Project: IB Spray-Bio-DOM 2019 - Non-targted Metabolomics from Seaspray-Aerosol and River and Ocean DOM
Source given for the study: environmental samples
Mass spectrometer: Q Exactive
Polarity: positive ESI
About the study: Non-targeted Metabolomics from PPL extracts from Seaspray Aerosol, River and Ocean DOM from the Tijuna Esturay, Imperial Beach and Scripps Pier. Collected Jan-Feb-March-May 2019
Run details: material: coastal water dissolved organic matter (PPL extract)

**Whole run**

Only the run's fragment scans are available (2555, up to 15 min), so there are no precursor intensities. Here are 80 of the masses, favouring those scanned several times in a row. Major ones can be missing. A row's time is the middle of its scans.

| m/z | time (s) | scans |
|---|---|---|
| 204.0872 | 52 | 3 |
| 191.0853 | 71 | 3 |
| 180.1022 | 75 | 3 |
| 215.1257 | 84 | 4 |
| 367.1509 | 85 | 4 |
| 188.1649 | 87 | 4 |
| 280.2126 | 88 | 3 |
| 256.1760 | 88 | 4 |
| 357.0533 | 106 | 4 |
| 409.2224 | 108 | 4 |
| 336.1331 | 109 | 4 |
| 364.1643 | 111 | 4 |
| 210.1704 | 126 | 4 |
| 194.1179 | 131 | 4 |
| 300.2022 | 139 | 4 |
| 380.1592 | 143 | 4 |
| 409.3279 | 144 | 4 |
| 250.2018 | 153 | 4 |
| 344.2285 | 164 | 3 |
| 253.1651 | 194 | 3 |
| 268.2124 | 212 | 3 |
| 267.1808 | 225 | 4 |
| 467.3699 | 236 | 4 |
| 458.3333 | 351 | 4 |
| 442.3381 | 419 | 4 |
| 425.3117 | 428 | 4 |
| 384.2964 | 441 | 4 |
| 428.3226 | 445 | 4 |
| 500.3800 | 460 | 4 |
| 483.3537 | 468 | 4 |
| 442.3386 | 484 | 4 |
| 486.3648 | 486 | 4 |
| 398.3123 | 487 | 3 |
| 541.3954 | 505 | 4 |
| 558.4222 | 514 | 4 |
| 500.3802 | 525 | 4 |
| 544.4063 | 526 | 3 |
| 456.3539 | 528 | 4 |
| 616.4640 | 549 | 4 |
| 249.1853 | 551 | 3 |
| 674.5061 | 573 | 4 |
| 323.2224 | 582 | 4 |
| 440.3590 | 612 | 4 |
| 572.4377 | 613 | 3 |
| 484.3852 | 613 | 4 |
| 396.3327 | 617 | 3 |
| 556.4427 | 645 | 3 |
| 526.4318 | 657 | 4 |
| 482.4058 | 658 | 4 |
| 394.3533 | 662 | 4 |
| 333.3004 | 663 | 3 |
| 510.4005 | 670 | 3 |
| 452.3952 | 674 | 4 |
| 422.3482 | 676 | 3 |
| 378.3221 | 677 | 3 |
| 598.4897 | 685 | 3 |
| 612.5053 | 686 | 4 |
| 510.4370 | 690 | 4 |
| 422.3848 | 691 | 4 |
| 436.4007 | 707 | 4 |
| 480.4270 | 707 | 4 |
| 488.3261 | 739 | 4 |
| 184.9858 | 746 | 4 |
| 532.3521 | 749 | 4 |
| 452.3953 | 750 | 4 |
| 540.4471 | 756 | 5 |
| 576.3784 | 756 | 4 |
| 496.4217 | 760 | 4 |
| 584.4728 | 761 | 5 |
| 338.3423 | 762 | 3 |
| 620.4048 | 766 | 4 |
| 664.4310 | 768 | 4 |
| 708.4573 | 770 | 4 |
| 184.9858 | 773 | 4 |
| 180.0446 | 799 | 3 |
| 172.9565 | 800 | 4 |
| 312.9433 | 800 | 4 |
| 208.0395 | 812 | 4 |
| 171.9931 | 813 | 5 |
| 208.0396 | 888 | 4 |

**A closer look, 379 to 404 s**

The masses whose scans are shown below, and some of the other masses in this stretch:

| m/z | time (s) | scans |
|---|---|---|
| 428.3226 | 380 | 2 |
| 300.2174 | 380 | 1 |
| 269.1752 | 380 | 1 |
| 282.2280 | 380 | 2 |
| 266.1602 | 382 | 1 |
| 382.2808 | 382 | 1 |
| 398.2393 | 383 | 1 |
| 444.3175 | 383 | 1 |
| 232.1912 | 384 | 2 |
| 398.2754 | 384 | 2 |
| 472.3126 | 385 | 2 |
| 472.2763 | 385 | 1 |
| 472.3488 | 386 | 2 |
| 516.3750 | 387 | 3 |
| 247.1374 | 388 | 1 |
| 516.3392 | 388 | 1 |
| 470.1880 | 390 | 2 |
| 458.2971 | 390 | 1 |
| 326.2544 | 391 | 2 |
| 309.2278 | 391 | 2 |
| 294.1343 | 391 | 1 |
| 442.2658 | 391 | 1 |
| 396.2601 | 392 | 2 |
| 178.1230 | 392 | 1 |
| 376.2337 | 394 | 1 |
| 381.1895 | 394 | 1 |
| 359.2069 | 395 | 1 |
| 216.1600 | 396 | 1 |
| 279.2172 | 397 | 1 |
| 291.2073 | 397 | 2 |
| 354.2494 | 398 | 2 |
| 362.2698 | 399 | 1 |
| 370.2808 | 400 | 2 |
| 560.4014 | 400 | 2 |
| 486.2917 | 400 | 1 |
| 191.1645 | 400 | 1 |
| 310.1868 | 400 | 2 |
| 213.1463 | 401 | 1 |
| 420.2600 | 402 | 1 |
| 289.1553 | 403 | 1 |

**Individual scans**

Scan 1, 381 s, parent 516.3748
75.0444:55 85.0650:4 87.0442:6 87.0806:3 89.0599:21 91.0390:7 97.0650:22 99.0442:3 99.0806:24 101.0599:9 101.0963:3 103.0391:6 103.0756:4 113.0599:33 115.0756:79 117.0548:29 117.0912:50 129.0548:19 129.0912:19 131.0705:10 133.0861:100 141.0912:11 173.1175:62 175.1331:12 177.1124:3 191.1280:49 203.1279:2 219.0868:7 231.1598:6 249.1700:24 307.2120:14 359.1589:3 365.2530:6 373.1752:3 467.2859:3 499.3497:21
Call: Likely formula C24H50O10 ([M+NH4]+, ion C24H54NO10+). (p = 0.94).
Peak formulas, by exact mass:
- 499.3497 C24H51O10+ (NH3 lost)
- 249.1700 C12H25O5+
- 231.1598 C12H23O4+
- 219.0868 C9H15O6+
- 191.1280 C9H19O4+
- 175.1331 C9H19O3+
- 173.1175 C9H17O3+
- 141.0912 C8H13O2+
- 131.0705 C6H11O3+
- 129.0912 C7H13O2+
- 129.0548 C6H9O3+
- 117.0912 C6H13O2+
- 117.0548 C5H9O3+
- 115.0756 C6H11O2+
- 113.0599 C6H9O2+
- 103.0391 C4H7O3+
- 101.0599 C5H9O2+
- 99.0806 C6H11O+
- 97.0650 C6H9O+
- 91.0390 C3H7O3+
- 89.0599 C4H9O2+
- 87.0442 C4H7O2+
- 75.0444 C3H7O2+

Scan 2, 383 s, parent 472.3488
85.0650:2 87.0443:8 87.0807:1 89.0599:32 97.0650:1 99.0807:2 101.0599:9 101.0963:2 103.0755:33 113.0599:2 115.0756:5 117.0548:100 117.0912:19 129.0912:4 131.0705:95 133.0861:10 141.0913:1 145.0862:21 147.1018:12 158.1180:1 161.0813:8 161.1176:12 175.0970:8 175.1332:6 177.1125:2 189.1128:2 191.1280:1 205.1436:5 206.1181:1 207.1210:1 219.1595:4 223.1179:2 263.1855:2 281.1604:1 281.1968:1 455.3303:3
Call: Likely formula C22H46O9 ([M+NH4]+, ion C22H50NO9+). (p = 0.95). Class: Organooxygen compounds.
Peak formulas, by exact mass:
- 219.1595 C11H23O4+
- 205.1436 C10H21O4+
- 175.1332 C9H19O3+
- 175.0970 C8H15O4+
- 161.1176 C8H17O3+
- 161.0813 C7H13O4+
- 147.1018 C7H15O3+
- 145.0862 C7H13O3+
- 131.0705 C6H11O3+
- 117.0912 C6H13O2+
- 117.0548 C5H9O3+
- 115.0756 C6H11O2+
- 103.0755 C5H11O2+
- 101.0599 C5H9O2+
- 89.0599 C4H9O2+
- 87.0443 C4H7O2+

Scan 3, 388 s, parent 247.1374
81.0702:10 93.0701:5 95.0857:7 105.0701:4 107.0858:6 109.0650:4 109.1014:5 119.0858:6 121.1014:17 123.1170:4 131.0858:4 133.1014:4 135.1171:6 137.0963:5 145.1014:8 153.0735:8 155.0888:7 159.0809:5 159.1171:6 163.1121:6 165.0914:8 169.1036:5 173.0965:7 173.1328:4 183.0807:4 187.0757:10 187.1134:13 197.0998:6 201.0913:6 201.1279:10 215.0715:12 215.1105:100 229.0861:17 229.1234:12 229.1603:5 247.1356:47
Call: Likely formula C12H22O3S ([M+H]+, ion C12H23O3S+). (p = 0.71).
Peak formulas, by exact mass:
- 247.1356 precursor
- 215.1105 C11H19O2S+ (CH4O lost)
- 197.0998 C11H17OS+
- 165.0914 C10H13O2+
- 163.1121 C11H15O+
- 159.1171 C12H15+
- 155.0888 C9H15S+ (C3H8O3 lost)
- 153.0735 C9H13S+
- 145.1014 C11H13+
- 137.0963 C9H13O+
- 135.1171 C10H15+
- 131.0858 C10H11+
- 121.1014 C9H13+
- 119.0858 C9H11+
- 109.1014 C8H13+
- 109.0650 C7H9O+
- 107.0858 C8H11+
- 105.0701 C8H9+
- 95.0857 C7H11+
- 93.0701 C7H9+
- 81.0702 C6H9+

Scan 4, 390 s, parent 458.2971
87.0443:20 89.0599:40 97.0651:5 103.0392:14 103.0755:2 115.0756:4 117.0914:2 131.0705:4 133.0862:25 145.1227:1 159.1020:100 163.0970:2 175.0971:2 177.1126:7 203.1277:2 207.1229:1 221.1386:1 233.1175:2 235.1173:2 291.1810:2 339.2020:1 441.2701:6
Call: Tentatively CCCCOC(=O)COCCOCCOCCOCCOCCOCCOCCO (C20H40O10, [M+NH4]+). (p = 0.57). Class: Carboxylic acids and derivatives.
Candidates for C20H40O10 [M+NH4]+, with the chance of each:
- CCCCOC(=O)COCCOCCOCCOCCOCCOCCOCCO: 0.57
- not listed: 0.43
Peak formulas, by exact mass:
- 441.2701 C20H41O10+ (NH3 lost)
- 177.1126 C8H17O4+
- 159.1020 C8H15O3+
- 103.0392 C4H7O3+
- 97.0651 C6H9O+
- 89.0599 C4H9O2+
- 87.0443 C4H7O2+

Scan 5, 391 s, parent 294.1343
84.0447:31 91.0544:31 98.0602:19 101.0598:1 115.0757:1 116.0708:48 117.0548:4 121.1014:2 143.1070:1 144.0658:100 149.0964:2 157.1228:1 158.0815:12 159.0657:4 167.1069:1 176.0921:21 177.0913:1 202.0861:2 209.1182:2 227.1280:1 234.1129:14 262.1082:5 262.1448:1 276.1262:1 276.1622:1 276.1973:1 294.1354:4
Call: Tentatively dimethyl 2-[(2-phenylacetyl)amino]pentanedioate, COC(=O)CCC(NC(=O)Cc1ccccc1)C(=O)OC (C15H19NO5, [M+H]+). (p = 0.57). Class: Carboxylic acids and derivatives.
Candidates for C15H19NO5 [M+H]+, with the chance of each:
- dimethyl 2-[(2-phenylacetyl)amino]pentanedioate, COC(=O)CCC(NC(=O)Cc1ccccc1)C(=O)OC: 0.57
- 2-(3-phenylpropanoylamino)hexanedioic acid, O=C(O)CCCC(NC(=O)CCc1ccccc1)C(=O)O: 0.09
- not listed: 0.34
Peak formulas, by exact mass:
- 294.1354 precursor
- 262.1082 C14H16NO4+ (CH4O lost)
- 234.1129 C13H16NO3+ (C2H4O2 lost)
- 176.0921 C7H14NO4+
- 158.0815 C7H12NO3+
- 144.0658 C6H10NO3+
- 117.0548 C5H9O3+
- 116.0708 C5H10NO2+
- 98.0602 C5H8NO+
- 91.0544 C7H7+
- 84.0447 C4H6NO+

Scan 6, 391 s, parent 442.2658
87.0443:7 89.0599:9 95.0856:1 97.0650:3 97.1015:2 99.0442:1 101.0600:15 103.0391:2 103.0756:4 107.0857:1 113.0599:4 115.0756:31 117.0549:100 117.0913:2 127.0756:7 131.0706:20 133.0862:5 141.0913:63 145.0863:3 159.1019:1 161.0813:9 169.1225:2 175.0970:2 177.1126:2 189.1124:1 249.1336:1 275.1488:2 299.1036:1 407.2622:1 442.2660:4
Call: Likely formula C19H36O10 ([M+NH4]+, ion C19H40NO10+). (p = 0.88).
Candidates, with the chance of each:
- C=COCCOCCOCCOCCOCCOCCOCCOCC(=O)OC as [M+NH4]+: 0.46
- NCCOCCOCCOCCOCCOCCOCCOCCOCCC(=O)O as [M+H]+: 0.06
- C=COCCOCCOCCOCCOCCOCCOCCOCCC(=O)O as [M+NH4]+: 0.04
- COC(=O)COCCOCCOCCOCCOCCOCCOCCOCCN as [M+H]+: 0.04
- COC(=O)COCCOCCOCCOCCOCCOCC(=O)OC(C)(C)C as [M+NH4]+: 0.03
- not listed: 0.37
Peak formulas, by exact mass:
- 442.2660 precursor
- 161.0813 C7H13O4+
- 141.0913 C8H13O2+
- 131.0706 C6H11O3+
- 127.0756 C7H11O2+
- 117.0549 C5H9O3+
- 115.0756 C6H11O2+
- 113.0599 C6H9O2+
- 101.0600 C5H9O2+
- 89.0599 C4H9O2+
- 87.0443 C4H7O2+

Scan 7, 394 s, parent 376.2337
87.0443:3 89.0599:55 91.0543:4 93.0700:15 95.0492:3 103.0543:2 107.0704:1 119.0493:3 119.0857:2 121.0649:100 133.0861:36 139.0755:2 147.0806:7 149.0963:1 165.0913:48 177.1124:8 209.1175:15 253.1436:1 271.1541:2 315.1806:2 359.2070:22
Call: [M+NH4]+ of C18H30O7, probably OCCOCCOCCOCCOCCOCCOc1ccccc1. (p = 0.78). Class: Phenol ethers.
Candidates for C18H30O7 [M+NH4]+, with the chance of each:
- OCCOCCOCCOCCOCCOCCOc1ccccc1: 0.78
- not listed: 0.22
Peak formulas, by exact mass:
- 359.2070 C18H31O7+ (NH3 lost)
- 177.1124 C8H17O4+ from *CCOCCOCCOCCO
- 165.0913 C10H13O2+ from *CCOCCOc1ccccc1
- 147.0806 C10H11O+
- 121.0649 C8H9O+ from *CCOc1ccccc1
- 93.0700 C7H9+
- 91.0543 C7H7+
- 89.0599 C4H9O2+ from *CCOCCO

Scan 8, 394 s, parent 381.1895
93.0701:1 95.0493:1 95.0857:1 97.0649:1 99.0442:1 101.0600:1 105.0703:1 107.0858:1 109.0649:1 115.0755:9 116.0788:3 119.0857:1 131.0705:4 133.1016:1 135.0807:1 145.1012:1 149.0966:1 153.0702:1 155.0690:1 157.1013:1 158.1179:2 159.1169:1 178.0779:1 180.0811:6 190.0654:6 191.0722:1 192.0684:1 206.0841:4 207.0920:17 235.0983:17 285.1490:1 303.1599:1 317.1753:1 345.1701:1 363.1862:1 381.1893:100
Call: Comes out with scan 7, and the two masses fit one molecule, C18H30O7, as [M+NH4]+ there and [M+Na]+ here. That would make the ion C18H30NaO7+.

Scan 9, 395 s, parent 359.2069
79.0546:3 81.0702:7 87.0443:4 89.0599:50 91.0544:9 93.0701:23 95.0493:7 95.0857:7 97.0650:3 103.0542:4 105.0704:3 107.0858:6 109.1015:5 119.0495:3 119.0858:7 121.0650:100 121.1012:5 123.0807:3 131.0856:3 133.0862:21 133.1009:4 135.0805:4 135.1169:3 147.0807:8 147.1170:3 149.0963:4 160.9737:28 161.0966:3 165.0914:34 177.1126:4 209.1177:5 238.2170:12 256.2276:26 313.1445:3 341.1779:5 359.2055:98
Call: Elutes with scan 7, and the two masses fit one molecule, C18H30O7, as [M+NH4]+ there and [M+H]+ here. That would make the ion C18H31O7+.
Candidates for C18H30O7 [M+H]+, with the chance of each:
- OCCOCCOCCOCCOCCOCCOc1ccccc1: 0.44
- O=C1CCC2C1CC1OCCOCCOCCOCCOCCOC12: 0.03
- not listed: 0.53
Peak formulas, by exact mass:
- 359.2055 precursor
- 209.1177 C12H17O3+
- 165.0914 C10H13O2+
- 147.0807 C10H11O+
- 121.1012 C9H13+
- 121.0650 C8H9O+
- 119.0858 C9H11+
- 109.1015 C8H13+
- 107.0858 C8H11+
- 95.0857 C7H11+
- 95.0493 C6H7O+
- 93.0701 C7H9+
- 91.0544 C7H7+
- 89.0599 C4H9O2+
- 87.0443 C4H7O2+
- 81.0702 C6H9+

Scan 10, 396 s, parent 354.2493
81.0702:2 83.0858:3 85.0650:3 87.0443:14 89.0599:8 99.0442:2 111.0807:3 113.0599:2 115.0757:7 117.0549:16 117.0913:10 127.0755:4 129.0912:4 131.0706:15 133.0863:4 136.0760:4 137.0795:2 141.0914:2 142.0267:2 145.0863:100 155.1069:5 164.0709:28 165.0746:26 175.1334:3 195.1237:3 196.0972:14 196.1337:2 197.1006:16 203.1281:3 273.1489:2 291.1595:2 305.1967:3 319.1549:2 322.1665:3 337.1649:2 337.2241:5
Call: Tentative composition C16H36NO7+. (p = 0.82).
Peak formulas, by exact mass:
- 164.0709 C9H10NO2+
- 155.1069 C9H15O2+
- 145.0863 C7H13O3+
- 131.0706 C6H11O3+
- 127.0755 C7H11O2+
- 117.0913 C6H13O2+
- 117.0549 C5H9O3+
- 115.0757 C6H11O2+
- 89.0599 C4H9O2+
- 87.0443 C4H7O2+

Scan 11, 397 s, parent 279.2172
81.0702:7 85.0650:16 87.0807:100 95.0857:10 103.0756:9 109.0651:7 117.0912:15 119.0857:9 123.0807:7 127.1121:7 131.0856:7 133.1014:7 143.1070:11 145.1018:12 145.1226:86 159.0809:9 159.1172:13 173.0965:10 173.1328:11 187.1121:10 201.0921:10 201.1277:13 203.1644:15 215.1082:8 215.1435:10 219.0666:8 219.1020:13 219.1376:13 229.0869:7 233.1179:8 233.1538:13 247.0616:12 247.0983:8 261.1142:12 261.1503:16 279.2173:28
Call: Tentatively CCOCC(C)OCC(C)OCC(C)OCC(C)O or a related isomer (C14H30O5, [M+H]+). (p = 0.51). Class: Organooxygen compounds.
Candidates for C14H30O5 [M+H]+, with the chance of each:
- CCOCC(C)OCC(C)OCC(C)OCC(C)O: 0.37
- 2-[2-[2-(2-ethoxypropoxy)propoxy]propoxy]propan-1-ol, CCOC(C)COC(C)COC(C)COC(C)CO: 0.11
- not listed: 0.52
Peak formulas, by exact mass:
- 279.2173 precursor
- 203.1644 C11H23O3+ (C3H8O2 lost)
- 145.1226 C8H17O2+
- 145.1018 C11H13+
- 143.1070 C8H15O2+
- 131.0856 C10H11+
- 127.1121 C8H15O+
- 123.0807 C8H11O+
- 119.0857 C9H11+
- 117.0912 C6H13O2+
- 109.0651 C7H9O+
- 103.0756 C5H11O2+
- 95.0857 C7H11+
- 87.0807 C5H11O+
- 85.0650 C5H9O+
- 81.0702 C6H9+

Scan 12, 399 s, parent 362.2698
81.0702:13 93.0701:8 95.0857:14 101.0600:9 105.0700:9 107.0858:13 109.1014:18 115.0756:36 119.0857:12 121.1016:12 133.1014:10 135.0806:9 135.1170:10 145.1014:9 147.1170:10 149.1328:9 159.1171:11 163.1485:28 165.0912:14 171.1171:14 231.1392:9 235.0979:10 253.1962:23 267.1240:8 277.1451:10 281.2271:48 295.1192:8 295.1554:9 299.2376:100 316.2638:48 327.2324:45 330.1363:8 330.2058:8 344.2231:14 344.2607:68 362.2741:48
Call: Composition C22H36NO3+; not identified further. (p = 0.99).
Peak formulas, by exact mass:
- 327.2324 C22H31O2+ (H2O + NH3 lost)
- 316.2638 C21H34NO+ (CH2O2 lost)
- 299.2376 C21H31O+ (CH5NO2 lost)
- 281.2271 C21H29+
- 253.1962 C19H25+
- 231.1392 C15H19O2+
- 171.1171 C13H15+
- 165.0912 C10H13O2+
- 163.1485 C12H19+
- 159.1171 C12H15+
- 149.1328 C11H17+
- 147.1170 C11H15+
- 145.1014 C11H13+
- 135.1170 C10H15+
- 135.0806 C9H11O+
- 121.1016 C9H13+
- 119.0857 C9H11+
- 115.0756 C6H11O2+
- 109.1014 C8H13+
- 107.0858 C8H11+
- 105.0700 C8H9+
- 101.0600 C5H9O2+
- 95.0857 C7H11+
- 93.0701 C7H9+
- 81.0702 C6H9+

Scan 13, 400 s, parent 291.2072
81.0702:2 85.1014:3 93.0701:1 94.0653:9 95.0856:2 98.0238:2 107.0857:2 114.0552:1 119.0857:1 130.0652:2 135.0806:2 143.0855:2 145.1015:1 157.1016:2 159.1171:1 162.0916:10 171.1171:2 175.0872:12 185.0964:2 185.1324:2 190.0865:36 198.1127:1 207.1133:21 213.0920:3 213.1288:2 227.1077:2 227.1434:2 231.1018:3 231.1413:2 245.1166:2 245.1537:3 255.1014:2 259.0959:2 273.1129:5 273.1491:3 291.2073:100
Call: Likely formula C17H26N2O2 ([M+H]+, ion C17H27N2O2+). (p = 0.87).
Peak formulas, by exact mass:
- 291.2073 precursor
- 245.1537 C16H21O2+ (CH6N2 lost)
- 227.1434 C16H19O+
- 213.1288 C15H17O+
- 207.1133 C11H15N2O2+ (C6H12 lost)
- 190.0865 C11H12NO2+
- 185.1324 C14H17+
- 175.0872 C10H11N2O+
- 171.1171 C13H15+
- 162.0916 C10H12NO+
- 159.1171 C12H15+
- 157.1016 C12H13+
- 143.0855 C11H11+
- 135.0806 C9H11O+
- 130.0652 C9H8N+
- 119.0857 C9H11+
- 114.0552 C5H8NO2+
- 107.0857 C8H11+
- 98.0238 C4H4NO2+
- 95.0856 C7H11+
- 94.0653 C6H8N+
- 93.0701 C7H9+
- 85.1014 C6H13+
- 81.0702 C6H9+

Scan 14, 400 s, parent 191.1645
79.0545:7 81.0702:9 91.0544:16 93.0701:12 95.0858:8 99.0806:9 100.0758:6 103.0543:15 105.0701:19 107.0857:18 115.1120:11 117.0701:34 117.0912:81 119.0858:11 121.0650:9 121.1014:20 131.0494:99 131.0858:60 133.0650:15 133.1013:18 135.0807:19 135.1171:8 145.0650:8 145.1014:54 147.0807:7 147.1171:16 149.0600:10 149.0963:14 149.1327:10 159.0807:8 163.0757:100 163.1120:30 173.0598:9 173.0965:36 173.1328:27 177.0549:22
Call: Likely formula C10H22O3 ([M+H]+, ion C10H23O3+). Some main peaks are unassigned, so the spectrum may be mixed.

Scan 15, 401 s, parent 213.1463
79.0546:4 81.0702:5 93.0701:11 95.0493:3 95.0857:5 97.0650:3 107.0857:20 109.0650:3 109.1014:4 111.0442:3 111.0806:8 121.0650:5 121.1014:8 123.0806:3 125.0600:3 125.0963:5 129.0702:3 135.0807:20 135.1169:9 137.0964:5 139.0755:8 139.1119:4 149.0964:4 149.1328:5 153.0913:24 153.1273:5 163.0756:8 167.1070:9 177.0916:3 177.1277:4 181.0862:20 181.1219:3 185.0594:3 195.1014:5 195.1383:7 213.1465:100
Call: Appears at about the same time as scan 14, and the two masses fit one molecule, C10H22O3, as [M+H]+ there and [M+Na]+ here. So this ion is probably C10H22NaO3+.

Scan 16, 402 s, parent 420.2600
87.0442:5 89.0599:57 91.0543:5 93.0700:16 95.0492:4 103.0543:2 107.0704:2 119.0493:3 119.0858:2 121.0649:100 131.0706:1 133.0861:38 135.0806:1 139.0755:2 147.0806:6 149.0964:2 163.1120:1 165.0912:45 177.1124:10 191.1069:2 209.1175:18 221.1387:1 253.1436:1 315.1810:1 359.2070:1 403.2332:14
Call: [M+NH4]+ of C20H34O8, probably OCCOCCOCCOCCOCCOCCOCCOc1ccccc1. (p = 0.78). Class: Phenol ethers.
Candidates for C20H34O8 [M+NH4]+, with the chance of each:
- OCCOCCOCCOCCOCCOCCOCCOc1ccccc1: 0.78
- not listed: 0.22
Peak formulas, by exact mass:
- 403.2332 C20H35O8+ (NH3 lost)
- 209.1175 C12H17O3+ from *CCOCCOCCOc1ccccc1
- 177.1124 C8H17O4+ from *CCOCCOCCOCCO
- 165.0912 C10H13O2+ from *CCOCCOc1ccccc1
- 147.0806 C10H11O+
- 121.0649 C8H9O+ from *CCOc1ccccc1
- 93.0700 C7H9+
- 91.0543 C7H7+
- 89.0599 C4H9O2+ from *CCOCCO
- 87.0442 C4H7O2+

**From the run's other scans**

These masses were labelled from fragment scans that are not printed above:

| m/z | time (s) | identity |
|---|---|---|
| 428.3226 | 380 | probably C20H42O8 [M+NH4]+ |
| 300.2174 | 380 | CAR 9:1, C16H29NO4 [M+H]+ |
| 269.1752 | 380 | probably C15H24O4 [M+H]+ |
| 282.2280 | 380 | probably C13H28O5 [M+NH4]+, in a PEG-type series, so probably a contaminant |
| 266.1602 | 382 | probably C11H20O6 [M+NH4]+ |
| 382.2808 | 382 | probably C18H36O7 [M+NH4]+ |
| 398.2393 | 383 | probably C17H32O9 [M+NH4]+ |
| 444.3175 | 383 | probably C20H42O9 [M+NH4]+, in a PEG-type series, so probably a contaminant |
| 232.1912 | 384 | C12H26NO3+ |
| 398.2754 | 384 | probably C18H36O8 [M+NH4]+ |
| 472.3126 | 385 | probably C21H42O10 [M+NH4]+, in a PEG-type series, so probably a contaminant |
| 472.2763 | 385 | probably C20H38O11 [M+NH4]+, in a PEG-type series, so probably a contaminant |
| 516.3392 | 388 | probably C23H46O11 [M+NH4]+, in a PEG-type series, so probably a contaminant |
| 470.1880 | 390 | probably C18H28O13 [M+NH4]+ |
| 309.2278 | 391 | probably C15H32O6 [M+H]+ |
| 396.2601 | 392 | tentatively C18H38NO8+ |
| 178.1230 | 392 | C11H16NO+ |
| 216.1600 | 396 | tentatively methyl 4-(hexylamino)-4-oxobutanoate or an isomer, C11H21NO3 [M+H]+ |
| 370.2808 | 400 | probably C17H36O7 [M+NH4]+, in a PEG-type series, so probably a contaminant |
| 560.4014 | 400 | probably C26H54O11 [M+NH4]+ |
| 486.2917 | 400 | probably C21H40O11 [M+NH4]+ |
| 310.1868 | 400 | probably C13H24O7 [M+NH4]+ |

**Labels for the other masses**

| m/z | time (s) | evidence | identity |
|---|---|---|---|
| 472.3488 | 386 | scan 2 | probably C22H46O9 [M+NH4]+ |
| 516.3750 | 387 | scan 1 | probably C24H50O10 [M+NH4]+ |
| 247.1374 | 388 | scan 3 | probably C12H22O3S [M+H]+ |
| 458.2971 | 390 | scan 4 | tentatively CCCCOC(=O)COCCOCCOCCOCCOCCOCCOCCO, C20H40O10 [M+NH4]+, usually a lab contaminant |
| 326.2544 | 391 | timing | probably [M+NH4]+ of the molecule that gives 309.2278 (C15H32O6) |
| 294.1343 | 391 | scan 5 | tentatively dimethyl 2-[(2-phenylacetyl)amino]pentanedioate, C15H19NO5 [M+H]+ |
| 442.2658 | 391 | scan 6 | probably C19H36O10 [M+NH4]+ |
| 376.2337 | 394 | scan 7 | likely OCCOCCOCCOCCOCCOCCOc1ccccc1, C18H30O7 [M+NH4]+, usually a lab contaminant |
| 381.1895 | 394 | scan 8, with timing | probably [M+Na]+ of the molecule that gives 376.2337 (likely OCCOCCOCCOCCOCCOCCOc1ccccc1), usually a lab contaminant |
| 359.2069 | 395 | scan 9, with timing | probably [M+H]+ of the molecule that gives 376.2337 (likely OCCOCCOCCOCCOCCOCCOc1ccccc1), usually a lab contaminant |
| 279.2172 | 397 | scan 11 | tentatively CCOCC(C)OCC(C)OCC(C)OCC(C)O or an isomer, C14H30O5 [M+H]+, usually a lab contaminant |
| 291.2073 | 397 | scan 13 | probably C17H26N2O2 [M+H]+ |
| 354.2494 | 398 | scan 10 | tentatively C16H36NO7+ |
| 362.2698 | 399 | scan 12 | C22H36NO3+ |
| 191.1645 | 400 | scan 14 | probably C10H22O3 [M+H]+ (the spectrum may be mixed), in a PEG-type series, so probably a contaminant |
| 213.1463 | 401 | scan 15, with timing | probably [M+Na]+ of the molecule that gives 191.1645 (C10H22O3), in a PEG-type series, so probably a contaminant |
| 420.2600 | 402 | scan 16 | likely OCCOCCOCCOCCOCCOCCOCCOc1ccccc1, C20H34O8 [M+NH4]+, usually a lab contaminant |
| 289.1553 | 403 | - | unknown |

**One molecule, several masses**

- At 391 s, 2 masses probably come from one molecule, C15H32O6: 309.2278 [M+H]+ and 326.2544 [M+NH4]+.
- At 394 s, 3 masses probably come from one molecule, likely OCCOCCOCCOCCOCCOCCOc1ccccc1 (C18H30O7), usually a lab contaminant: 376.2337 [M+NH4]+, 359.2069 [M+H]+ and 381.1895 [M+Na]+.
- At 400 s, 2 masses probably come from one molecule, C10H22O3, in a PEG-type series, so probably a contaminant: 191.1645 [M+H]+ and 213.1463 [M+Na]+.